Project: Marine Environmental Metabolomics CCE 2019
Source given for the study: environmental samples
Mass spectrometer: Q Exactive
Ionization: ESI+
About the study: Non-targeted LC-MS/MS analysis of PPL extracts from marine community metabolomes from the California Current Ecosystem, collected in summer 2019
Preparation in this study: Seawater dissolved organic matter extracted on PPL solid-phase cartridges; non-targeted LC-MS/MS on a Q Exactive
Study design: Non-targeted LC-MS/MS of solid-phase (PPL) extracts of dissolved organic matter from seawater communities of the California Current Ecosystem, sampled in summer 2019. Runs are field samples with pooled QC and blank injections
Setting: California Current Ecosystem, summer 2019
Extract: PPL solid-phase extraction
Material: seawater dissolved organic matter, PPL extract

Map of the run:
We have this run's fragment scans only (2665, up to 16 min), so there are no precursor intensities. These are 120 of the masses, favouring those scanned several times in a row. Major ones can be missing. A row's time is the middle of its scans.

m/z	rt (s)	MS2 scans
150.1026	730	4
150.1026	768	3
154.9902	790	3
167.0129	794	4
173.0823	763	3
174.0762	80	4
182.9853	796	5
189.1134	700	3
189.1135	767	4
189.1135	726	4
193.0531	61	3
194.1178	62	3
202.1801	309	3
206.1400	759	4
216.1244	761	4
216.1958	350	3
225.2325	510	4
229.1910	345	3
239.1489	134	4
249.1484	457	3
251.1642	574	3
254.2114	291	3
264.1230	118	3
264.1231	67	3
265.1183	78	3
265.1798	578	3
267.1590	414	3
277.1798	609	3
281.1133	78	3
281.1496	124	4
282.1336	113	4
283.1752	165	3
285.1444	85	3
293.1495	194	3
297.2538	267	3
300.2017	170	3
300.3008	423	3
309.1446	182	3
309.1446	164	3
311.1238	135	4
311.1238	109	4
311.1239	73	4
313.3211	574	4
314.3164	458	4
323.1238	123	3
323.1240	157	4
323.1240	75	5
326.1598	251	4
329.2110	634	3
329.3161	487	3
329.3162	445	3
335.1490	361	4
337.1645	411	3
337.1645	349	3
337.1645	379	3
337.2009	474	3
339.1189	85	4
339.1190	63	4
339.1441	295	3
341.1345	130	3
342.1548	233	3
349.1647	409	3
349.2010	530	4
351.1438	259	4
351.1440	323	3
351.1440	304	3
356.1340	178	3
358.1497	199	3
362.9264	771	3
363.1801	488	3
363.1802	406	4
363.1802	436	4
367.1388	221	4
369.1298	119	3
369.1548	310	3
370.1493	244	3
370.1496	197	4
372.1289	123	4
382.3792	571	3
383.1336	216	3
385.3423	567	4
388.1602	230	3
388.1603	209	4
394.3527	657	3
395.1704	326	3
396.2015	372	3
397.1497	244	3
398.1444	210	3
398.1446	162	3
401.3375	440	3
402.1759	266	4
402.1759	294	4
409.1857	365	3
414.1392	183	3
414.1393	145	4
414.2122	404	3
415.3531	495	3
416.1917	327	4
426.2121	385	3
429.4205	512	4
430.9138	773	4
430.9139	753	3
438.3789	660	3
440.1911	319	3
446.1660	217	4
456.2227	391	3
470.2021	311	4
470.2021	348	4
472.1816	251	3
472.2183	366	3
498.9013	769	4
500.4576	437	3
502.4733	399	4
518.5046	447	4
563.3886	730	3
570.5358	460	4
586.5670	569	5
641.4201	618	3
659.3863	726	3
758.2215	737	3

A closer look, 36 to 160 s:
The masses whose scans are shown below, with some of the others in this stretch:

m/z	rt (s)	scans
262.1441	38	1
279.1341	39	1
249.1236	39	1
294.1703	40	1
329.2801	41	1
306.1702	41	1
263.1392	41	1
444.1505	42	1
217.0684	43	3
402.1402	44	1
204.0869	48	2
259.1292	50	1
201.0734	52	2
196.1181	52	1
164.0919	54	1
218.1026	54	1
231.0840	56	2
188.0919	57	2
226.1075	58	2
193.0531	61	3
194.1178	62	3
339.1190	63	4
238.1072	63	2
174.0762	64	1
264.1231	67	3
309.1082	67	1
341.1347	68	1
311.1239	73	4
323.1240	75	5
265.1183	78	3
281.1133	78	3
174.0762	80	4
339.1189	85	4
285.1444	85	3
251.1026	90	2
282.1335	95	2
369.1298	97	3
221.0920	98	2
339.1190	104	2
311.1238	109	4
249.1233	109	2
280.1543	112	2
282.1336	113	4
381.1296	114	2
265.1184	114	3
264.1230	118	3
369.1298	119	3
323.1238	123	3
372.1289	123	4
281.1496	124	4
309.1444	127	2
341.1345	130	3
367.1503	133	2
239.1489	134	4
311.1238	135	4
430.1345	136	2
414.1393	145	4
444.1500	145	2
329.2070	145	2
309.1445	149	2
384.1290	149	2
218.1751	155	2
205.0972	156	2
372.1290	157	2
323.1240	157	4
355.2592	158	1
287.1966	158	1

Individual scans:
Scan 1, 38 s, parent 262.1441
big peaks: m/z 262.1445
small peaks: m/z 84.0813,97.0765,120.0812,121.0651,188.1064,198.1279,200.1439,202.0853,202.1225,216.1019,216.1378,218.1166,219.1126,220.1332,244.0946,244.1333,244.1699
The ion is C15H20NO3+.
Candidates for C15H19NO3 [M+H]+, with the chance of each: O=C1CC2C(=CCN3C(=O)CC4CCCCC423)CO1 (0.15); COc1ccc2c(c1)CCN1CC(C(=O)O)CCC21 (0.05); none of these (0.80)
Peak assignments: 262.1445 = C15H20NO3+ (precursor); 244.1333 = C15H18NO2+ (H2O lost); 220.1332 = C13H18NO2+ (C2H2O lost); 216.1019 = C13H14NO2+ (C2H6O lost); 202.1225 = C13H16NO+ (C2H4O2 lost); 200.1439 = C14H18N+ (CH2O3 lost); 198.1279 = C14H16N+ (CH2O2 + H2O lost); 121.0651 = C8H9O+ (C7H11NO2 lost); 120.0812 = C8H10N+ (C7H10O3 lost); 84.0813 = C5H10N+ (C10H10O3 lost)

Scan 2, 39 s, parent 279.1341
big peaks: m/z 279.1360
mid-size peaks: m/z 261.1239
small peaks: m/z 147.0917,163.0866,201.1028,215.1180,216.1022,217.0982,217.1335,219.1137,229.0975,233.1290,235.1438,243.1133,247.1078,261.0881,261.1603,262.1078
Likely formula C14H18N2O4 ([M+H]+, ion C14H19N2O4+).
Peak assignments: 279.1360 = C14H19N2O4+ (precursor); 262.1078 = C14H16NO4+ (NH3 lost); 261.1239 = C14H17N2O3+ (H2O lost); 247.1078 = C13H15N2O3+ (CH4O lost); 243.1133 = C14H15N2O2+ (2 H2O lost); 233.1290 = C13H17N2O2+ (CH2O2 lost); 229.0975 = C13H13N2O2+; 219.1137 = C12H15N2O2+ (C2H4O2 lost); 217.1335 = C13H17N2O+ (CH2O3 lost); 217.0982 = C12H13N2O2+ (C2H6O2 lost); 216.1022 = C13H14NO2+ (CH5NO2 lost); 215.1180 = C13H15N2O+ (CH2O2 + H2O lost); 201.1028 = C12H13N2O+ (C2H6O3 lost); 163.0866 = C9H11N2O+ (C5H8O3 lost); 147.0917 = C9H11N2+ (C5H8O4 lost)

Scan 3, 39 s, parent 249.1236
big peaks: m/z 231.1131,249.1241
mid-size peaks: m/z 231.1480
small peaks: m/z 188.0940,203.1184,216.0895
Likely formula C13H16N2O3 ([M+H]+, ion C13H17N2O3+).
Candidates for C13H16N2O3 [M+H]+, with the chance of each: Cc1c(N)c(O)c2c(C)c3n(c2c1O)CCC3O (0.05); Cc1c(CO)c2c(n1C)C(=O)C=C(N(C)C)C2=O (0.05); CC1=C(N2CC2)C(=O)C(CCO)=C(N2CC2)C1=O (0.03); none of these (0.87)
Peak assignments: 249.1241 = C13H17N2O3+ (precursor); 231.1131 = C13H15N2O2+ (H2O lost); 203.1184 = C12H15N2O+ (CH2O2 lost)

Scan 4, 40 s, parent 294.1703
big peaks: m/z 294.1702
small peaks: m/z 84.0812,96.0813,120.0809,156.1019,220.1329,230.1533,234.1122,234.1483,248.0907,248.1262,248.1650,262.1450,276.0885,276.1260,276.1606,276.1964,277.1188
The ion is C16H24NO4+.
Peak assignments: 294.1702 = C16H24NO4+ (precursor); 276.1606 = C16H22NO3+ (H2O lost); 262.1450 = C15H20NO3+ (CH4O lost); 248.1650 = C15H22NO2+ (CH2O2 lost); 234.1122 = C13H16NO3+ (C3H8O lost); 220.1329 = C13H18NO2+ (C3H6O2 lost); 156.1019 = C8H14NO2+ (C8H10O2 lost); 120.0809 = C8H10N+ (C8H14O4 lost); 96.0813 = C6H10N+ (C10H14O4 lost); 84.0812 = C5H10N+

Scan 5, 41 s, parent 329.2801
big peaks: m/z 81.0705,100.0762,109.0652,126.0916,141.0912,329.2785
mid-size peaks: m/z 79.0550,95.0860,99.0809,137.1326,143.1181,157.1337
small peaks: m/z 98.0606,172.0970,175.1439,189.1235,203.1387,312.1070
Ranked ion formulas (unconfirmed): C18H37N2O3+ 0.69. The first would be C18H36N2O3 as [M+H]+. Under C18H37N2O3+: fragment formulas: 203.1387 C9H19N2O3+, 189.1235 C8H17N2O3+, 175.1439 C8H19N2O2+, 172.0970 C8H14NO3+, 157.1337 C8H17N2O+, 143.1181 C7H15N2O+, 141.0912 C8H13O2+, 137.1326 C10H17+, 126.0916 C7H12NO+, 109.0652 C7H9O+, 100.0762 C5H10NO+, 99.0809 C6H11O+, 98.0606 C5H8NO+, 95.0860 C7H11+, 81.0705 C6H9+, 79.0550 C6H7+.

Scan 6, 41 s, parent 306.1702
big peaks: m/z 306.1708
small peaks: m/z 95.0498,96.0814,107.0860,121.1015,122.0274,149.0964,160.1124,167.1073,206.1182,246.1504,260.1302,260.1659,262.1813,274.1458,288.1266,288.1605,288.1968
The ion is C17H24NO4+.
Candidates for C17H23NO4 [M+H]+, with the chance of each: CC1=CC(C2CCC3C4C(CCCN23)OC(=O)C4C)OC1=O (0.06); stemoninoamide, CCC1C2C(CCCN3C(=O)CCC23)OC12C=C(C)C(=O)O2 (0.05); none of these (0.89)
Peak assignments: 306.1708 = C17H24NO4+ (precursor); 288.1605 = C17H22NO3+ (H2O lost); 262.1813 = C16H24NO2+ (CO2 lost); 260.1659 = C16H22NO2+ (CH2O2 lost); 246.1504 = C15H20NO2+ (C2H4O2 lost); 206.1182 = C12H16NO2+ (C5H8O2 lost); 167.1073 = C10H15O2+ (C7H9NO2 lost); 160.1124 = C11H14N+ (C6H10O4 lost); 149.0964 = C10H13O+ (C7H11NO3 lost); 121.1015 = C9H13+ (C8H11NO4 lost); 107.0860 = C8H11+ (C9H13NO4 lost); 96.0814 = C6H10N+; 95.0498 = C6H7O+

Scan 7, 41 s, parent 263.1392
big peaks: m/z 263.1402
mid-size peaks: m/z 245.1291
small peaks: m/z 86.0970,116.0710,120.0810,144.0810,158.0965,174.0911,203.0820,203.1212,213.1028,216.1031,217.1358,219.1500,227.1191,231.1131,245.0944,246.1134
The ion is C14H19N2O3+.
Peak assignments: 263.1402 = C14H19N2O3+ (precursor); 246.1134 = C14H16NO3+ (NH3 lost); 245.1291 = C14H17N2O2+ (H2O lost); 231.1131 = C13H15N2O2+ (CH4O lost); 227.1191 = C14H15N2O+ (2 H2O lost); 219.1500 = C13H19N2O+ (CO2 lost); 216.1031 = C13H14NO2+ (CH5NO lost); 213.1028 = C13H13N2O+; 203.0820 = C11H11N2O2+ (C3H8O lost); 174.0911 = C11H12NO+ (C3H7NO2 lost); 158.0965 = C11H12N+ (C3H7NO3 lost); 144.0810 = C10H10N+ (C4H9NO3 lost); 120.0810 = C8H10N+ (C6H9NO3 lost); 116.0710 = C5H10NO2+ (C9H9NO lost); 86.0970 = C5H12N+ (C9H7NO3 lost)

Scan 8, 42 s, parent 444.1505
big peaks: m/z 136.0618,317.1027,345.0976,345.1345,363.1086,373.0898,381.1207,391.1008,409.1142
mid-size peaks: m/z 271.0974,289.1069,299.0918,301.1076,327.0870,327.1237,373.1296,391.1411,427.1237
The ion is C19H26NO11+.
Peak assignments: 427.1237 = C19H23O11+ (NH3 lost); 409.1142 = C19H21O10+ (H2O + NH3 lost); 363.1086 = C18H19O8+; 345.0976 = C18H17O7+; 327.0870 = C18H15O6+; 317.1027 = C17H17O6+; 301.1076 = C17H17O5+; 299.0918 = C17H15O5+; 271.0974 = C16H15O4+

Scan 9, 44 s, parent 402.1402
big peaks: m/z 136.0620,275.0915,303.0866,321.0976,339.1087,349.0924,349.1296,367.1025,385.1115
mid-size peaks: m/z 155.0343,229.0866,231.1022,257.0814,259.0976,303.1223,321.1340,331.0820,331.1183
Likely formula C17H20O10 ([M+NH4]+, ion C17H24NO10+).
Peak assignments: 367.1025 = C17H19O9+ (H2O + NH3 lost); 349.0924 = C17H17O8+ (2 H2O + NH3 lost); 339.1087 = C16H19O8+ (CH5NO2 lost); 331.0820 = C17H15O7+; 321.0976 = C16H17O7+; 303.0866 = C16H15O6+; 275.0915 = C15H15O5+; 259.0976 = C15H15O4+; 257.0814 = C15H13O4+; 231.1022 = C14H15O3+ (C3H9NO7 lost); 229.0866 = C14H13O3+; 155.0343 = C7H7O4+

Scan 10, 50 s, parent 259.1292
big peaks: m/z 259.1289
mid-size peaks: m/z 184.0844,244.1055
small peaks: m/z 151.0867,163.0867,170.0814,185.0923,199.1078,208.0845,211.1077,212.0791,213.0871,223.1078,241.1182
Likely formula C11H18N2O5 ([M+H]+, ion C11H19N2O5+).
Candidates for C11H18N2O5 [M+H]+, with the chance of each: aplysiapalythine C, CN=C1CC(O)(CO)CC(NCC(=O)O)=C1OC (0.29); COC1=C(NC=C(O)CO)CC(O)(CO)CC1=N (in silico) (0.06); none of these (0.65)
Peak assignments: 259.1289 = C11H19N2O5+ (precursor); 244.1055 = C10H16N2O5+•; 241.1182 = C11H17N2O4+ (H2O lost); 223.1078 = C11H15N2O3+ (2 H2O lost); 213.0871 = C9H13N2O4+ (C2H6O lost); 212.0791 = C9H12N2O4+•; 211.1077 = C10H15N2O3+ (CH4O2 lost); 199.1078 = C9H15N2O3+ (C2H4O2 lost); 185.0923 = C8H13N2O3+ (C3H6O2 lost); 184.0844 = C8H12N2O3+•; 170.0814 = C8H12NO3+ (C3H7NO2 lost); 163.0867 = C9H11N2O+; 151.0867 = C8H11N2O+ (C3H8O4 lost)

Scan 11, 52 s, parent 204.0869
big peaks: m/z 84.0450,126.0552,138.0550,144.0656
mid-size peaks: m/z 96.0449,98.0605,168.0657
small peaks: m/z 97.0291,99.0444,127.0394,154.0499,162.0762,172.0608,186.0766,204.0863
The ion is C8H14NO5+.
Peak assignments: 204.0863 = C8H14NO5+ (precursor); 186.0766 = C8H12NO4+ (H2O lost); 172.0608 = C7H10NO4+ (CH4O lost); 168.0657 = C8H10NO3+ (2 H2O lost); 162.0762 = C6H12NO4+ (C2H2O lost); 154.0499 = C7H8NO3+; 144.0656 = C6H10NO3+ (C2H4O2 lost); 138.0550 = C7H8NO2+; 127.0394 = C6H7O3+ (C2H7NO2 lost); 126.0552 = C6H8NO2+ (C2H6O3 lost); 99.0444 = C5H7O2+ (C3H7NO3 lost); 98.0605 = C5H8NO+ (C3H6O4 lost); 97.0291 = C5H5O2+ (C3H9NO3 lost); 96.0449 = C5H6NO+ (C3H8O4 lost); 84.0450 = C4H6NO+ (C4H8O4 lost)

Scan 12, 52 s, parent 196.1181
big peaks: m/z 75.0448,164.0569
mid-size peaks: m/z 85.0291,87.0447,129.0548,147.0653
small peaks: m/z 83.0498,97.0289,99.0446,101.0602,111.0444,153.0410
Likely formula C7H14O5 ([M+NH4]+, ion C7H18NO5+). Class: Organooxygen compounds.
Candidates for C7H14O5 [M+NH4]+, with the chance of each: 2-(dimethoxymethyl)oxolane-3,4-diol, COC(OC)C1OCC(O)C1O (0.04); 5-(hydroxymethyl)-2,4-dimethoxyoxolan-3-ol, COC1OC(CO)C(OC)C1O (0.03); 2-(hydroxymethyl)-4,5-dimethoxyoxolan-3-ol, COC1OC(CO)C(O)C1OC (0.03); none of these (0.90)
Peak assignments: 147.0653 = C6H11O4+; 129.0548 = C6H9O3+; 111.0444 = C6H7O2+; 101.0602 = C5H9O2+; 99.0446 = C5H7O2+; 97.0289 = C5H5O2+; 87.0447 = C4H7O2+; 85.0291 = C4H5O2+; 83.0498 = C5H7O+; 75.0448 = C3H7O2+ (C4H11NO3 lost)

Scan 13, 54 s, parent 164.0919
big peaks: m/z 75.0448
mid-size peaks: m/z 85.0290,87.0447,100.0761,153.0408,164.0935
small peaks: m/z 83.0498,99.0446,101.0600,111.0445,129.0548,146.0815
The ion is C6H14NO4+. Class: Organooxygen compounds.
Candidates for C6H13NO4 [M+H]+, with the chance of each: 5-amino-2-(hydroxymethyl)-4-methoxyoxolan-3-ol, COC1C(N)OC(CO)C1O (0.11); 2-amino-5-(methoxymethyl)oxolane-3,4-diol, COCC1OC(N)C(O)C1O (0.04); none of these (0.85)
Peak assignments: 164.0935 = C6H14NO4+ (precursor); 146.0815 = C6H12NO3+ (H2O lost); 129.0548 = C6H9O3+ (H2O + NH3 lost); 111.0445 = C6H7O2+ (2 H2O + NH3 lost); 101.0600 = C5H9O2+ (CH5NO2 lost); 100.0761 = C5H10NO+ (CH2O2 + H2O lost); 99.0446 = C5H7O2+; 87.0447 = C4H7O2+ (C2H7NO2 lost); 85.0290 = C4H5O2+; 83.0498 = C5H7O+; 75.0448 = C3H7O2+ (C3H7NO2 lost)

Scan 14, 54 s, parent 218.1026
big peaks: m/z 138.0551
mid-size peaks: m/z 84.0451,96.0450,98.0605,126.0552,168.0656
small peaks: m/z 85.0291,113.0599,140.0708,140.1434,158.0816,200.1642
The ion is C9H16NO5+.
Peak assignments: 168.0656 = C8H10NO3+; 158.0816 = C7H12NO3+ (C2H4O2 lost); 140.0708 = C7H10NO2+ (C2H6O3 lost); 138.0551 = C7H8NO2+; 126.0552 = C6H8NO2+ (C3H8O3 lost); 113.0599 = C6H9O2+ (C3H7NO3 lost); 98.0605 = C5H8NO+ (C4H8O4 lost); 96.0450 = C5H6NO+ (C4H10O4 lost); 85.0291 = C4H5O2+ (C5H11NO3 lost); 84.0451 = C4H6NO+ (C5H10O4 lost)

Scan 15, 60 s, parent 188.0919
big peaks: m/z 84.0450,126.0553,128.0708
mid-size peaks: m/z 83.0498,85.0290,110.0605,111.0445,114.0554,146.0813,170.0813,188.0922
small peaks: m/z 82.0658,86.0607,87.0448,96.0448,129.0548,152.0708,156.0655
The ion is C8H14NO4+. Class: Organooxygen compounds.
Peak assignments: 188.0922 = C8H14NO4+ (precursor); 170.0813 = C8H12NO3+ (H2O lost); 156.0655 = C7H10NO3+ (CH4O lost); 152.0708 = C8H10NO2+ (2 H2O lost); 146.0813 = C6H12NO3+ (C2H2O lost); 129.0548 = C6H9O3+ (C2H5NO lost); 128.0708 = C6H10NO2+ (C2H4O2 lost); 126.0553 = C6H8NO2+ (C2H6O2 lost); 114.0554 = C5H8NO2+ (C3H6O2 lost); 111.0445 = C6H7O2+ (C2H7NO2 lost); 110.0605 = C6H8NO+ (C2H6O3 lost); 96.0448 = C5H6NO+ (C3H8O3 lost); 87.0448 = C4H7O2+ (C4H7NO2 lost); 86.0607 = C4H8NO+ (C4H6O3 lost); 85.0290 = C4H5O2+ (C4H9NO2 lost); 84.0450 = C4H6NO+ (C4H8O3 lost); 83.0498 = C5H7O+ (C3H7NO3 lost); 82.0658 = C5H8N+ (C3H6O4 lost)

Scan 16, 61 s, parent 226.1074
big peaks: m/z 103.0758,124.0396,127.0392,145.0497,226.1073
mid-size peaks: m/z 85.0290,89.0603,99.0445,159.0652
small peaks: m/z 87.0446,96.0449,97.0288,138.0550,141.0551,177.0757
Ion C11H16NO4+; neutral C11H15NO4, RDBE 5; structure open.
Peak assignments: 226.1073 = C11H16NO4+ (precursor); 159.0652 = C7H11O4+ (C4H5N lost); 145.0497 = C6H9O4+ (C5H7N lost); 141.0551 = C7H9O3+ (C4H7NO lost); 138.0550 = C7H8NO2+ (C4H8O2 lost); 127.0392 = C6H7O3+ (C5H9NO lost); 124.0396 = C6H6NO2+ (C5H10O2 lost); 103.0758 = C5H11O2+ (C6H5NO2 lost); 99.0445 = C5H7O2+ (C6H9NO2 lost); 97.0288 = C5H5O2+ (C6H11NO2 lost); 96.0449 = C5H6NO+ (C6H10O3 lost); 89.0603 = C4H9O2+ (C7H7NO2 lost); 87.0446 = C4H7O2+ (C7H9NO2 lost); 85.0290 = C4H5O2+ (C7H11NO2 lost)

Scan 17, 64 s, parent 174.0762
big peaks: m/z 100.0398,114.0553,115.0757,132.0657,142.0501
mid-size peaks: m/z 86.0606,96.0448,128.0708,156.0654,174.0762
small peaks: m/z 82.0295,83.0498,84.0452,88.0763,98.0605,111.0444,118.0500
Likely formula C7H11NO4 ([M+H]+, ion C7H12NO4+).
Peak assignments: 174.0762 = C7H12NO4+ (precursor); 156.0654 = C7H10NO3+ (H2O lost); 142.0501 = C6H8NO3+ (CH4O lost); 132.0657 = C5H10NO3+ (C2H2O lost); 128.0708 = C6H10NO2+ (CH2O2 lost); 118.0500 = C4H8NO3+ (C3H4O lost); 115.0757 = C6H11O2+ (CHNO2 lost); 114.0553 = C5H8NO2+ (C2H4O2 lost); 111.0444 = C6H7O2+ (CH5NO2 lost); 100.0398 = C4H6NO2+ (C3H6O2 lost); 98.0605 = C5H8NO+ (C2H4O3 lost); 96.0448 = C5H6NO+ (C2H6O3 lost); 88.0763 = C4H10NO+ (C3H2O3 lost); 86.0606 = C4H8NO+ (C3H4O3 lost); 84.0452 = C4H6NO+ (C3H6O3 lost); 83.0498 = C5H7O+ (C2H5NO3 lost); 82.0295 = C4H4NO+ (C3H8O3 lost)

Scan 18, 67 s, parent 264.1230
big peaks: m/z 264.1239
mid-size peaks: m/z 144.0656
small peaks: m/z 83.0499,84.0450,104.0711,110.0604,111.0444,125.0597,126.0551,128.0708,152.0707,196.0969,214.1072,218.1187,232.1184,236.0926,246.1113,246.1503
The ion is C14H18NO4+.
Peak assignments: 264.1239 = C14H18NO4+ (precursor); 236.0926 = C12H14NO4+ (C2H4 lost); 218.1187 = C13H16NO2+ (CH2O2 lost); 214.1072 = C10H16NO4+ (C4H2 lost); 196.0969 = C10H14NO3+ (C4H4O lost); 152.0707 = C8H10NO2+ (C6H8O2 lost); 144.0656 = C6H10NO3+ (C8H8O lost); 128.0708 = C6H10NO2+ (C8H8O2 lost); 126.0551 = C6H8NO2+ (C8H10O2 lost); 125.0597 = C7H9O2+ (C7H9NO2 lost); 111.0444 = C6H7O2+ (C8H11NO2 lost); 110.0604 = C6H8NO+ (C8H10O3 lost); 104.0711 = C4H10NO2+ (C10H8O2 lost); 84.0450 = C4H6NO+ (C10H12O3 lost); 83.0499 = C5H7O+ (C9H11NO3 lost)

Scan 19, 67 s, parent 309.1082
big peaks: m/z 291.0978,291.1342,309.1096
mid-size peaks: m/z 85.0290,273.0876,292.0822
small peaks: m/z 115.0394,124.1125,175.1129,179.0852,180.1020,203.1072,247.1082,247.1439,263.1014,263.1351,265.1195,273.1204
The ion is C14H17N2O6+.
Candidates for C14H16N2O6 [M+H]+, with the chance of each: Indicaxanthin, O=C([O-])C1=CC(=CC=[N+]2CCCC2C(=O)O)CC(C(=O)O)N1 (0.12); none of these (0.88)
Peak assignments: 309.1096 = C14H17N2O6+ (precursor); 292.0822 = C14H14NO6+ (NH3 lost); 291.0978 = C14H15N2O5+ (H2O lost); 273.0876 = C14H13N2O4+ (2 H2O lost); 265.1195 = C13H17N2O4+ (CO2 lost); 247.1082 = C13H15N2O3+ (CH2O3 lost); 203.1072 = C13H15O2+ (CH2N2O4 lost); 180.1020 = C10H14NO2+ (C4H3NO4 lost); 175.1129 = C12H15O+ (C2H2N2O5 lost); 124.1125 = C8H14N+ (C6H3NO6 lost); 115.0394 = C5H7O3+ (C9H10N2O3 lost); 85.0290 = C4H5O2+

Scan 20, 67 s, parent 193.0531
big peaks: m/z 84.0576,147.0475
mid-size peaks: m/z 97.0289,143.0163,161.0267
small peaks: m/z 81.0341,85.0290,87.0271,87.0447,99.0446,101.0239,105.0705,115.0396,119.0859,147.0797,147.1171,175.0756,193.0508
Likely formula C7H12O4S ([M+H]+, ion C7H13O4S+).
Peak assignments: 161.0267 = C6H9O3S+ (CH4O lost); 147.0475 = C6H11O2S+ (CH2O2 lost); 143.0163 = C6H7O2S+; 115.0396 = C5H7O3+ (C2H6OS lost); 101.0239 = C4H5O3+ (C3H8OS lost); 99.0446 = C5H7O2+ (C2H6O2S lost); 97.0289 = C5H5O2+; 87.0447 = C4H7O2+ (C3H6O2S lost); 87.0271 = C4H7S+ (C3H6O4 lost); 85.0290 = C4H5O2+ (C3H8O2S lost); 81.0341 = C5H5O+

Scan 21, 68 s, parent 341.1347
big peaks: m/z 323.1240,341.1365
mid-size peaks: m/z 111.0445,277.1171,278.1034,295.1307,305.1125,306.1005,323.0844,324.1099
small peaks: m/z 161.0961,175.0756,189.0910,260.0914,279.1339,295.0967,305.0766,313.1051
The ion is C15H21N2O7+.
Peak assignments: 341.1365 = C15H21N2O7+ (precursor); 323.1240 = C15H19N2O6+ (H2O lost); 295.1307 = C14H19N2O5+ (CH2O2 lost); 279.1339 = C14H19N2O4+ (CH2O3 lost); 278.1034 = C14H16NO5+ (CH5NO2 lost); 189.0910 = C12H13O2+ (C3H8N2O5 lost); 175.0756 = C11H11O2+ (C4H10N2O5 lost); 161.0961 = C11H13O+ (C4H8N2O6 lost); 111.0445 = C6H7O2+

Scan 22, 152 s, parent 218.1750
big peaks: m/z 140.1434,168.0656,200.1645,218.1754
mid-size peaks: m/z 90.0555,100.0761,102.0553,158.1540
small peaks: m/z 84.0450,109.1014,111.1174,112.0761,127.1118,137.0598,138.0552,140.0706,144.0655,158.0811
Likely formula C11H23NO3 ([M+H]+, ion C11H24NO3+). Class: Carboxylic acids and derivatives.
Peak assignments: 218.1754 = C11H24NO3+ (precursor); 200.1645 = C11H22NO2+ (H2O lost); 158.1540 = C9H20NO+ (C2H4O2 lost); 140.1434 = C9H18N+ (C2H6O3 lost); 127.1118 = C8H15O+ (C3H9NO2 lost); 112.0761 = C6H10NO+; 111.1174 = C8H15+ (C3H9NO3 lost); 109.1014 = C8H13+; 102.0553 = C4H8NO2+ (C7H16O lost); 100.0761 = C5H10NO+ (C6H14O2 lost); 90.0555 = C3H8NO2+ (C8H16O lost); 84.0450 = C4H6NO+

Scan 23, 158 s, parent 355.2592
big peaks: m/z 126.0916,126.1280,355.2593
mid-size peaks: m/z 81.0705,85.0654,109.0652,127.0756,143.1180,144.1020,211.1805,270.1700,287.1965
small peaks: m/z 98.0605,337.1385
The ion is C19H35N2O4+.
Peak assignments: 355.2593 = C19H35N2O4+ (precursor); 287.1965 = C14H27N2O4+ (C5H8 lost); 270.1700 = C14H24NO4+ (C5H11N lost); 211.1805 = C12H23N2O+ (C7H12O3 lost); 144.1020 = C7H14NO2+; 143.1180 = C7H15N2O+; 127.0756 = C7H11O2+; 126.1280 = C8H16N+; 126.0916 = C7H12NO+; 109.0652 = C7H9O+; 98.0605 = C5H8NO+; 85.0654 = C5H9O+; 81.0705 = C6H9+

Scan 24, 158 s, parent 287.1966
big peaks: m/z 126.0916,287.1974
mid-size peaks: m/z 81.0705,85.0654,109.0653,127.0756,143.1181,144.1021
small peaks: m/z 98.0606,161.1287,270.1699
The ion is C14H27N2O4+.
Peak assignments: 287.1974 = C14H27N2O4+ (precursor); 270.1699 = C14H24NO4+ (NH3 lost); 161.1287 = C7H17N2O2+ (C7H10O2 lost); 144.1021 = C7H14NO2+ (C7H13NO2 lost); 143.1181 = C7H15N2O+ (C7H12O3 lost); 127.0756 = C7H11O2+ (C7H16N2O2 lost); 126.0916 = C7H12NO+ (C7H15NO3 lost); 109.0653 = C7H9O+ (C7H18N2O3 lost); 98.0606 = C5H8NO+ (C9H19NO3 lost); 85.0654 = C5H9O+; 81.0705 = C6H9+

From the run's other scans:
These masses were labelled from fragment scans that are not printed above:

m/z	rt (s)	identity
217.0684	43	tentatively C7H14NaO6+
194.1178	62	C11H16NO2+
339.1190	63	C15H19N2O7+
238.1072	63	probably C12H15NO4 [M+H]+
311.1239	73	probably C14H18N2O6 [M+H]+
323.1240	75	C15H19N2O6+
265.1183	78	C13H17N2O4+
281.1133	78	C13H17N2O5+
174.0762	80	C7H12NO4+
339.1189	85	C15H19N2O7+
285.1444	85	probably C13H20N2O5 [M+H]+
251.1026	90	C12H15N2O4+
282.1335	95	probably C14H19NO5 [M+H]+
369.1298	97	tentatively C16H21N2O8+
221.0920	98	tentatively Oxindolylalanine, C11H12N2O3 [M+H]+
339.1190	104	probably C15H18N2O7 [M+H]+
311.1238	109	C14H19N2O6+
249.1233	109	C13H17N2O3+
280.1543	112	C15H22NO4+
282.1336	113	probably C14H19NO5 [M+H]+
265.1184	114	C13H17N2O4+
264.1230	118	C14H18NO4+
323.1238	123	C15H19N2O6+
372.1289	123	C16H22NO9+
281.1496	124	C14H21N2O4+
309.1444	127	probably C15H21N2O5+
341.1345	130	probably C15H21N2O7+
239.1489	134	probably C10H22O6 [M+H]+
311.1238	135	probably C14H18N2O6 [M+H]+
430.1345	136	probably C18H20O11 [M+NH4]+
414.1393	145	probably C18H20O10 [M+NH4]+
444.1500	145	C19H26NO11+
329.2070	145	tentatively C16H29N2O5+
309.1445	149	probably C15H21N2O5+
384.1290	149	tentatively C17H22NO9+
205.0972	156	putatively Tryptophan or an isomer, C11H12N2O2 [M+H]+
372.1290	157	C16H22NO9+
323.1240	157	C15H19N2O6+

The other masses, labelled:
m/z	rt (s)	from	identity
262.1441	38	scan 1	C15H20NO3+
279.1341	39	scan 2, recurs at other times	probably C14H18N2O4 [M+H]+ (perhaps background, or a peak's tail)
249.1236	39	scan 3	probably C13H16N2O3 [M+H]+
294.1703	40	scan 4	C16H24NO4+
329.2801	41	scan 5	unknown
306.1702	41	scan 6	C17H24NO4+
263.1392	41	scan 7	C14H19N2O3+
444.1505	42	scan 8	C19H26NO11+
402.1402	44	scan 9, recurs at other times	probably C17H20O10 [M+NH4]+ (perhaps background, or a peak's tail)
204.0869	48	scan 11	C8H14NO5+
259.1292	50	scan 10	probably C11H18N2O5 [M+H]+
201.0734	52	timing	probably [M+Na]+ of the molecule that gives 196.1181 (C7H14O5)
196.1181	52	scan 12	probably C7H14O5 [M+NH4]+
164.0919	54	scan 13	C6H14NO4+
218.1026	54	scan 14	C9H16NO5+
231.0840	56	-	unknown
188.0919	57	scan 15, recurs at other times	C8H14NO4+ (perhaps background, or a peak's tail)
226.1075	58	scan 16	C11H16NO4+
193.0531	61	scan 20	probably C7H12O4S [M+H]+
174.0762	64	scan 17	probably C7H11NO4 [M+H]+
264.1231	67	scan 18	C14H18NO4+
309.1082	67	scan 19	C14H17N2O6+
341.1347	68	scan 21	C15H21N2O7+
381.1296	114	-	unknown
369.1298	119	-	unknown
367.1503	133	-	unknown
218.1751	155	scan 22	probably C11H23NO3 [M+H]+
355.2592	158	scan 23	C19H35N2O4+
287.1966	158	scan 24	C14H27N2O4+

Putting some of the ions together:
- At 52 s, 2 masses probably come from one molecule, C7H14O5: 196.1181 [M+NH4]+ and 201.0734 [M+Na]+.